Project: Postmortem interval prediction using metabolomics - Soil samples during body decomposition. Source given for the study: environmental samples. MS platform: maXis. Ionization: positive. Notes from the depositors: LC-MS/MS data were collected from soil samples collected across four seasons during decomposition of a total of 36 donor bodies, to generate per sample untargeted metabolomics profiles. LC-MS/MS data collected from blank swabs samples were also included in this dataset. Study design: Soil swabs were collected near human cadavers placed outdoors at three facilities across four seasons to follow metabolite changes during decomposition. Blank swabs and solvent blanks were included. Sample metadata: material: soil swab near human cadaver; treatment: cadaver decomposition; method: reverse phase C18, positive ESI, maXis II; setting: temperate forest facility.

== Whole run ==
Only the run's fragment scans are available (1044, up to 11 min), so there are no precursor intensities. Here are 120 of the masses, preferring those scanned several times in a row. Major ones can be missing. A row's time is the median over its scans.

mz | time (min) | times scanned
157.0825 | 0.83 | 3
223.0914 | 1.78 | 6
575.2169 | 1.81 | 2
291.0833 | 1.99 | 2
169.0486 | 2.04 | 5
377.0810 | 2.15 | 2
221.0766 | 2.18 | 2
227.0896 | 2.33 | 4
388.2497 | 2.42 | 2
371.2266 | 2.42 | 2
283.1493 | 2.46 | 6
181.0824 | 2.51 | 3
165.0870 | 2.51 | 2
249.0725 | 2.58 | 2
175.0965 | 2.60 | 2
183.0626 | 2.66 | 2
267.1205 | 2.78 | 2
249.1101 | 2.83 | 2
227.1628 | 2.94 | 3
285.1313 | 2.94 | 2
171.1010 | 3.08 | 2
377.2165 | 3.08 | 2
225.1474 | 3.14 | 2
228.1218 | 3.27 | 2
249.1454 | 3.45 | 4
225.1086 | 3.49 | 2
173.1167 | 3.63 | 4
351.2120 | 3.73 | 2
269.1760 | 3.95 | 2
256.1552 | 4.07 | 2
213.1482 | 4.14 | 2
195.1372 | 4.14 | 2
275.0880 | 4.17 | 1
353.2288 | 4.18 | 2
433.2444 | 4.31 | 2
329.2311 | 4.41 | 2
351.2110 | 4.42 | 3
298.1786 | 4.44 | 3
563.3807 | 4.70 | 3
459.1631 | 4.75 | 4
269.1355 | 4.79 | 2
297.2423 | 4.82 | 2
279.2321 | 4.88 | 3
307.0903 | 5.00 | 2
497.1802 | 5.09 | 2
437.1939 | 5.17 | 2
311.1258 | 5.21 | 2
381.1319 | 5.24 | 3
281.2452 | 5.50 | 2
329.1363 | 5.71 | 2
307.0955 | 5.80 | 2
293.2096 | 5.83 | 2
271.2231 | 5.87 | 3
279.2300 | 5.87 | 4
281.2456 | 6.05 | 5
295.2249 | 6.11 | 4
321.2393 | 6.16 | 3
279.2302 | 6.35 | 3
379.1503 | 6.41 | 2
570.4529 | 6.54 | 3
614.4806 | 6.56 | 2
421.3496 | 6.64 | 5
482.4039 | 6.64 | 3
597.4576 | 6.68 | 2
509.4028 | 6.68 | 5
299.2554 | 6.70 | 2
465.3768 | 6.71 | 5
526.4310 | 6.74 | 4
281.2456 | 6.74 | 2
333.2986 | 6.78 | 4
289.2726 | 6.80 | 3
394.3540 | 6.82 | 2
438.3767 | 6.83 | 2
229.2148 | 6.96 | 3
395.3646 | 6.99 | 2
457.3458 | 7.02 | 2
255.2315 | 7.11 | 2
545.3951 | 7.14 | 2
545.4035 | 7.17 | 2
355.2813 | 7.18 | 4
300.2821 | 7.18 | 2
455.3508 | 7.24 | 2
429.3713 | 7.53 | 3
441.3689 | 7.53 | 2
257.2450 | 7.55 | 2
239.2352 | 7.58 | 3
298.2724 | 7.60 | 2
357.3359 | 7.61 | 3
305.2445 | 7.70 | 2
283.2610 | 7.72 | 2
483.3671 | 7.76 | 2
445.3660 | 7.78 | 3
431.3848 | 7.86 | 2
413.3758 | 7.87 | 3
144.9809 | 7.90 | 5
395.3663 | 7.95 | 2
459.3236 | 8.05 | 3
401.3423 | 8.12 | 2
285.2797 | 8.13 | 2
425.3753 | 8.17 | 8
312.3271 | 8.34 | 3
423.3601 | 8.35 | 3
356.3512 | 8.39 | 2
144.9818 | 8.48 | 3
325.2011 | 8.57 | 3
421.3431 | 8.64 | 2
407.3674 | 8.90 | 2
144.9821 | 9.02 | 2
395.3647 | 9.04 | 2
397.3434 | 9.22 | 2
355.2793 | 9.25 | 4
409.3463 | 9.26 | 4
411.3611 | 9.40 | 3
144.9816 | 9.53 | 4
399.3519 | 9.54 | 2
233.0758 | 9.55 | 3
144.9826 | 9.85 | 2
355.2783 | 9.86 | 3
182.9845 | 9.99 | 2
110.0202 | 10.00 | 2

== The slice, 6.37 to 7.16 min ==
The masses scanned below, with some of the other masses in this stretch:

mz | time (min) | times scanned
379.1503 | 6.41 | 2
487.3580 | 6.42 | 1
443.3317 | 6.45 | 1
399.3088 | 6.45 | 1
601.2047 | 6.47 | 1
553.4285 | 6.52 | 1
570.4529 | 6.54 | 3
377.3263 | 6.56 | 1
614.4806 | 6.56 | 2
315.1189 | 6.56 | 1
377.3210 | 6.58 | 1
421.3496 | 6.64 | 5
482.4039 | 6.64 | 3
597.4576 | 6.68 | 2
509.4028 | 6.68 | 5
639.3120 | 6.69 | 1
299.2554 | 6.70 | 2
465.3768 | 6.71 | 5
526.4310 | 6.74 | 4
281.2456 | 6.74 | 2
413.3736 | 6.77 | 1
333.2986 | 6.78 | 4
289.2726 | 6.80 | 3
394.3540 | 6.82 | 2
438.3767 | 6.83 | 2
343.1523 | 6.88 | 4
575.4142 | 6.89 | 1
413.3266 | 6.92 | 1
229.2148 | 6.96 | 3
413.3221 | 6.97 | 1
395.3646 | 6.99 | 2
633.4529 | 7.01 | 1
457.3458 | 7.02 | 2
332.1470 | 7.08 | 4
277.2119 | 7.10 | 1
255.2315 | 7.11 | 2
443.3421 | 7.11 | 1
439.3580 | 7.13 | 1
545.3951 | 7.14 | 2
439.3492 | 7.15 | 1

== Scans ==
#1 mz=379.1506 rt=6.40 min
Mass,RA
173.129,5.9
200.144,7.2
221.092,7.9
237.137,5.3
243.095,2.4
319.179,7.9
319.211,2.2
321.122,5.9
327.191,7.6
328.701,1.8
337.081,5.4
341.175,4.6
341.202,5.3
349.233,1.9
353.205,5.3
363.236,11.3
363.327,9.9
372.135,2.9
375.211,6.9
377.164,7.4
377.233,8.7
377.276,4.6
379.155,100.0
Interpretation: Tentative composition C21H24NaO5+. Another ion of the same compound would help confirm this.

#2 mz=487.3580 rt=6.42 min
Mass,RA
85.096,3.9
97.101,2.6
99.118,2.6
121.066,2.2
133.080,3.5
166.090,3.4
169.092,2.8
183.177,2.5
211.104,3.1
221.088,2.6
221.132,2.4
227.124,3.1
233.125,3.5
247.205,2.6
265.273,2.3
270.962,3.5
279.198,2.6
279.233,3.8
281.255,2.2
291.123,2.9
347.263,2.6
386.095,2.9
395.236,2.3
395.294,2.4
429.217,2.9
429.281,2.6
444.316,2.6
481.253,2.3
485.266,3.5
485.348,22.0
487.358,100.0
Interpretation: Small ions: 99.118 C7H15+, 97.101 C7H13+.

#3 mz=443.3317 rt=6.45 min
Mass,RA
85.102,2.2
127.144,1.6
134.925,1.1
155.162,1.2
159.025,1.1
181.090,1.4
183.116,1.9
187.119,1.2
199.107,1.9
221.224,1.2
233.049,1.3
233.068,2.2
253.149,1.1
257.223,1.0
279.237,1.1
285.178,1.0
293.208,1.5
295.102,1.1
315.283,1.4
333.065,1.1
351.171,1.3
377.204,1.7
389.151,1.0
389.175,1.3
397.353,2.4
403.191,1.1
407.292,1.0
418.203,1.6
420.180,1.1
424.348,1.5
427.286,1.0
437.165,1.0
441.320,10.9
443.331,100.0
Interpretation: Tentative composition C23H48NaO6+. Another ion of the same compound would help confirm this.

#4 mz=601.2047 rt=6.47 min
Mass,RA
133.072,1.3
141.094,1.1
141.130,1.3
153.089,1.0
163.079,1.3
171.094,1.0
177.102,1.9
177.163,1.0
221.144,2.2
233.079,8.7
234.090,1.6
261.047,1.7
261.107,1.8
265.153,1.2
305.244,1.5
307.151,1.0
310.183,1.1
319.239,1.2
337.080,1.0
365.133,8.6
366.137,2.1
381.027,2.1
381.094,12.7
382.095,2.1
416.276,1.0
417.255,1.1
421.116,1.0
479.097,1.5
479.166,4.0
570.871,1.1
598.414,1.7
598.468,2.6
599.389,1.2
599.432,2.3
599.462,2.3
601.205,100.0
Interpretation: Tentative composition C32H34NaO10+. Another ion of the same compound would help confirm this. Estimated probability 0.60.
Assigned peaks:
m/z 153.089 C7H14NaO2+
m/z 261.107 C13H18NaO4+
m/z 265.153 C17H22NaO+
m/z 337.080 C21H14NaO3+
m/z 601.205 precursor

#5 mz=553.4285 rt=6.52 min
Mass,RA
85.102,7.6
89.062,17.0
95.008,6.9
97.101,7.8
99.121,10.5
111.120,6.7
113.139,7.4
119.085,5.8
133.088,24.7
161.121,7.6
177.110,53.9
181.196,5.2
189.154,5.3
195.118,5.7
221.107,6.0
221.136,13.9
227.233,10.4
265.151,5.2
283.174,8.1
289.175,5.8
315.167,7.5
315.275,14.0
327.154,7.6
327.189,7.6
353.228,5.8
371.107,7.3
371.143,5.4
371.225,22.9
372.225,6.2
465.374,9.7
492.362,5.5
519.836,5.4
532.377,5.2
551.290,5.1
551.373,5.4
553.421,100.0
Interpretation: Small ions: 97.101 C7H13+, 85.102 C6H13+.

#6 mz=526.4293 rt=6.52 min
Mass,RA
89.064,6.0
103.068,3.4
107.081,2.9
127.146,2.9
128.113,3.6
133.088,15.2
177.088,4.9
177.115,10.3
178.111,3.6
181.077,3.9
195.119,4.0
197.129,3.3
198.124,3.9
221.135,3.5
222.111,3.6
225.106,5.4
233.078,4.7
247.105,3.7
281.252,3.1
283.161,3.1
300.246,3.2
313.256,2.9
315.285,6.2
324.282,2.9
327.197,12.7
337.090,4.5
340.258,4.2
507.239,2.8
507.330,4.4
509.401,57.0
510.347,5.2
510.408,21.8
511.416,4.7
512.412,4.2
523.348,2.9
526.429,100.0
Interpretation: Tentative composition C27H60NO8+. This scan alone may not settle the call. Estimated probability 0.89.
Assigned peaks:
m/z 195.119 C15H15+
m/z 509.401 C27H57O8+ (loss of NH3)
m/z 526.429 precursor

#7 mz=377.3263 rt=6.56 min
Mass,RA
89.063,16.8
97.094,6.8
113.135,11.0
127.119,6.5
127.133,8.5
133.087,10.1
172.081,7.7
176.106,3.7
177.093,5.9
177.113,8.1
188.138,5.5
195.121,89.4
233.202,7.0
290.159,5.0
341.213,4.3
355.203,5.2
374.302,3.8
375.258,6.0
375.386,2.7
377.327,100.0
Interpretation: Ion C21H45O5+, likely [M+H]+ of C21H44O5; structure open. This scan alone may not settle the call. Estimated probability 0.87.
Assigned peaks:
m/z 195.121 C8H19O5+ (loss of C13H26)
m/z 377.327 precursor
Chance of each structure for C21H44O5 [M+H]+:
2-[2-[2-(2-tridecoxyethoxy)ethoxy]ethoxy]ethanol, CCCCCCCCCCCCCOCCOCCOCCOCCO 31%
2-[2-[2-(2-tridecan-5-yloxyethoxy)ethoxy]ethoxy]ethanol, CCCCCCCCC(CCCC)OCCOCCOCCOCCO 4%
2-[2-[2-(2-tridecan-7-yloxyethoxy)ethoxy]ethoxy]ethanol, CCCCCCC(CCCCCC)OCCOCCOCCOCCO 4%
2-[2-[2-(2-tridecan-6-yloxyethoxy)ethoxy]ethoxy]ethanol, CCCCCCCC(CCCCC)OCCOCCOCCOCCO 4%
none of these 57%

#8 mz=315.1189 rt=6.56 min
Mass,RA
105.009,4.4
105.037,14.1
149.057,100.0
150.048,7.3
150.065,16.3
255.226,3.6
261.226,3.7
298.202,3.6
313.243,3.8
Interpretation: Ion formula C18H19O5+; adduct and structure open. This scan alone may not settle the call. Much of the strong signal is not assigned to this ion.

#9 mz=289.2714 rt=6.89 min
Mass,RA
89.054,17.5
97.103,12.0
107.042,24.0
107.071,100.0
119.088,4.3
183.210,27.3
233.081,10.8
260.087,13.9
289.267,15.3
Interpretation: Ion C17H37O3+, likely [M+H]+ of C17H36O3; structure open. Estimated probability 0.87.
Assigned peaks:
m/z 97.103 C7H13+
m/z 107.071 C4H11O3+ (loss of C13H26)
m/z 183.210 C13H27+ (loss of C4H10O3)
Chance of each structure for C17H36O3 [M+H]+:
2-(2-tridecoxyethoxy)ethanol, CCCCCCCCCCCCCOCCOCCO 10%
none of these 90%

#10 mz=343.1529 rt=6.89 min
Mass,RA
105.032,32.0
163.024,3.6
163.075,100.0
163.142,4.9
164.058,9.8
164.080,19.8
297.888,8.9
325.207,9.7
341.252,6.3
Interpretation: Likely Di(propylene glycol) dibenzoate, CC(COCC(C)OC(=O)c1ccccc1)OC(=O)c1ccccc1 (C20H22O5, [M+H]+). This scan alone may not settle the call. Estimated probability 0.76.
Assigned peaks:
m/z 105.032 C7H5O+ benzoyl
m/z 163.075 C10H11O2+ from *CC(C)OC(=O)c1ccccc1
Chance of each structure for C20H22O5 [M+H]+:
Di(propylene glycol) dibenzoate, CC(COCC(C)OC(=O)c1ccccc1)OC(=O)c1ccccc1 76%
2-(2-benzoyloxypropoxy)propyl benzoate, CC(COC(=O)c1ccccc1)OCC(C)OC(=O)c1ccccc1 7%
none of these 17%

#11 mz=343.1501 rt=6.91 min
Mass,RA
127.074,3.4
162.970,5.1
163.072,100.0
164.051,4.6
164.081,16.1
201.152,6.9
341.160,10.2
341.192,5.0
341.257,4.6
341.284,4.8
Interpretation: Ion formula C20H23O5+; adduct and structure open. This scan alone may not settle the call. Much of the strong signal is not assigned to this ion.

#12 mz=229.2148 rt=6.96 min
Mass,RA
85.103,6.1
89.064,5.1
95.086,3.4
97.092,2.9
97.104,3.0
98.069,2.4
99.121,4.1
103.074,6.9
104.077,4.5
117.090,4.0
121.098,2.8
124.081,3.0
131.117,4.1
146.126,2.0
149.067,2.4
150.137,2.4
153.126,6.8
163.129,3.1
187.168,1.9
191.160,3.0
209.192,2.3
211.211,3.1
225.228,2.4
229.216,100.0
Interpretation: Ion formula C14H29O2+; adduct and structure open.

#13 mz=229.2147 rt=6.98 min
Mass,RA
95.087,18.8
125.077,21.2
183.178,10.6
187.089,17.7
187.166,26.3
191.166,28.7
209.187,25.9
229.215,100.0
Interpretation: Tentative composition C14H29O2+. This scan alone may not settle the call.

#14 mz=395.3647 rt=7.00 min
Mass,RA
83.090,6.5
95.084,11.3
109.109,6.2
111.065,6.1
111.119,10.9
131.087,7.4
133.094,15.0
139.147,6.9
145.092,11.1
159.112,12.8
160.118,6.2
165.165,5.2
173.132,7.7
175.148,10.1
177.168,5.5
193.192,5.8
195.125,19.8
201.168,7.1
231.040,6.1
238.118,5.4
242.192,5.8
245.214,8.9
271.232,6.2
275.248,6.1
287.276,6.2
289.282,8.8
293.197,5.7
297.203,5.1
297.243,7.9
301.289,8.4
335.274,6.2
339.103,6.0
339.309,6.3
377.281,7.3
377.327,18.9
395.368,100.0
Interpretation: Tentative composition C29H47+. This scan alone may not settle the call.

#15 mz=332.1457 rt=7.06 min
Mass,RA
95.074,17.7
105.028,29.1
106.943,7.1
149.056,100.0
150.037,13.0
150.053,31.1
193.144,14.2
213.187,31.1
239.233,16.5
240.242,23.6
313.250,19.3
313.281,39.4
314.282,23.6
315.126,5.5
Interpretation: Ion formula C18H22NO5+; adduct and structure open. This scan alone may not settle the call. Much of the strong signal is not assigned to this ion.

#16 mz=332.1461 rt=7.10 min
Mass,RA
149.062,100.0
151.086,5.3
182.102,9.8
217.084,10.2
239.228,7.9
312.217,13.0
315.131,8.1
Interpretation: Ion formula C18H22NO5+; adduct and structure open. This scan alone may not settle the call. Much of the strong signal is not assigned to this ion.

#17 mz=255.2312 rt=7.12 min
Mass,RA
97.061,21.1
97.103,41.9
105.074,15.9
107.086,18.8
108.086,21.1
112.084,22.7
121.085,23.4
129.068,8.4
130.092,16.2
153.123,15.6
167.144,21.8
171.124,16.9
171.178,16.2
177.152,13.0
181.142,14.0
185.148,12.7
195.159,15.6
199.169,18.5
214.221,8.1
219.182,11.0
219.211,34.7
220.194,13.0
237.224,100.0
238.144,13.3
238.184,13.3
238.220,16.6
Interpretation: Ion C16H31O2+, likely [M+H]+ of C16H30O2; structure open. Much of the strong signal is not assigned to this ion.

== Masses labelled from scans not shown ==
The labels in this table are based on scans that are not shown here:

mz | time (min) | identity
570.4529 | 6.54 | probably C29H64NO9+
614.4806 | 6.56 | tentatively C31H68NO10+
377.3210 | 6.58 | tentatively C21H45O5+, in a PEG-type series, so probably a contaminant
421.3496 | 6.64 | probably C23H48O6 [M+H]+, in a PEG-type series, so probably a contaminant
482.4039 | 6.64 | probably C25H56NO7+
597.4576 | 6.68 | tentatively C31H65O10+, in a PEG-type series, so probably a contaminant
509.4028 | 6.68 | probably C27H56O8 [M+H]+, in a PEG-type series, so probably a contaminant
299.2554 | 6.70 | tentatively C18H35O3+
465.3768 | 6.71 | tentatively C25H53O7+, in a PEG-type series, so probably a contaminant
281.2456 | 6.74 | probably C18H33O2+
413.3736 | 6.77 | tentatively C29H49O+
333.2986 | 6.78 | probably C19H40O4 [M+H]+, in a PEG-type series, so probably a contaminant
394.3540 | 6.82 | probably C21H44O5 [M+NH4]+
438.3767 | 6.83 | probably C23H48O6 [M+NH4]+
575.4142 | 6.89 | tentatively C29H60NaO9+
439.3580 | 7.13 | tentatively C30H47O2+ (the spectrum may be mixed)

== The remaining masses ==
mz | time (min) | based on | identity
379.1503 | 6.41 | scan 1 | tentatively C21H24NaO5+
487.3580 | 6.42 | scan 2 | unlabelled
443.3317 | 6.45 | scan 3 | tentatively C23H48NaO6+
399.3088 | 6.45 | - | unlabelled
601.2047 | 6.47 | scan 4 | tentatively C32H34NaO10+
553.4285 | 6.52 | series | likely a PEG-type polymer or detergent, in a series 44.026 Da apart in neutral mass
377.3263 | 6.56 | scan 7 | probably C21H44O5 [M+H]+, in a PEG-type series, so probably a contaminant
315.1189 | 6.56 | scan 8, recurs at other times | probably C18H19O5+ (the spectrum may be mixed) (perhaps background, or a peak's tail)
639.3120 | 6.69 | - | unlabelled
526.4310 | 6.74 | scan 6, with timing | probably [M+NH4]+ of the molecule that gives 509.4028 (C27H56O8), in a PEG-type series, so probably a contaminant
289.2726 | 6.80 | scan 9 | probably C17H36O3 [M+H]+, in a PEG-type series, so probably a contaminant
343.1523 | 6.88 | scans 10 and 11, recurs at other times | likely Di(propylene glycol) dibenzoate, C20H22O5 [M+H]+, usually a lab contaminant (perhaps background, or a peak's tail)
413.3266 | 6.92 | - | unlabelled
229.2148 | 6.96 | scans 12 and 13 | probably C14H29O2+
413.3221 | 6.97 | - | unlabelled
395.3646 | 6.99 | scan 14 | tentatively C29H47+
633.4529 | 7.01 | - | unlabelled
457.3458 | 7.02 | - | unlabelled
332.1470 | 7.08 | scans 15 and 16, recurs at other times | probably C18H22NO5+ (the spectrum may be mixed) (perhaps background, or a peak's tail)
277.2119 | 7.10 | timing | probably [M+Na]+ of the molecule that gives 255.2315 (C16H30O2)
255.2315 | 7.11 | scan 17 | probably C16H30O2 [M+H]+ (the spectrum may be mixed)
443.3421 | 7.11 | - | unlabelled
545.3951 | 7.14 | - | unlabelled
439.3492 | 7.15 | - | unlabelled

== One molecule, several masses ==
- At 6.68 min, 2 masses probably come from one molecule, C27H56O8, in a PEG-type series, so probably a contaminant: 509.4028 [M+H]+ and 526.4310 [M+NH4]+.
- At 7.11 min, 2 masses probably come from one molecule, C16H30O2: 255.2315 [M+H]+ and 277.2119 [M+Na]+.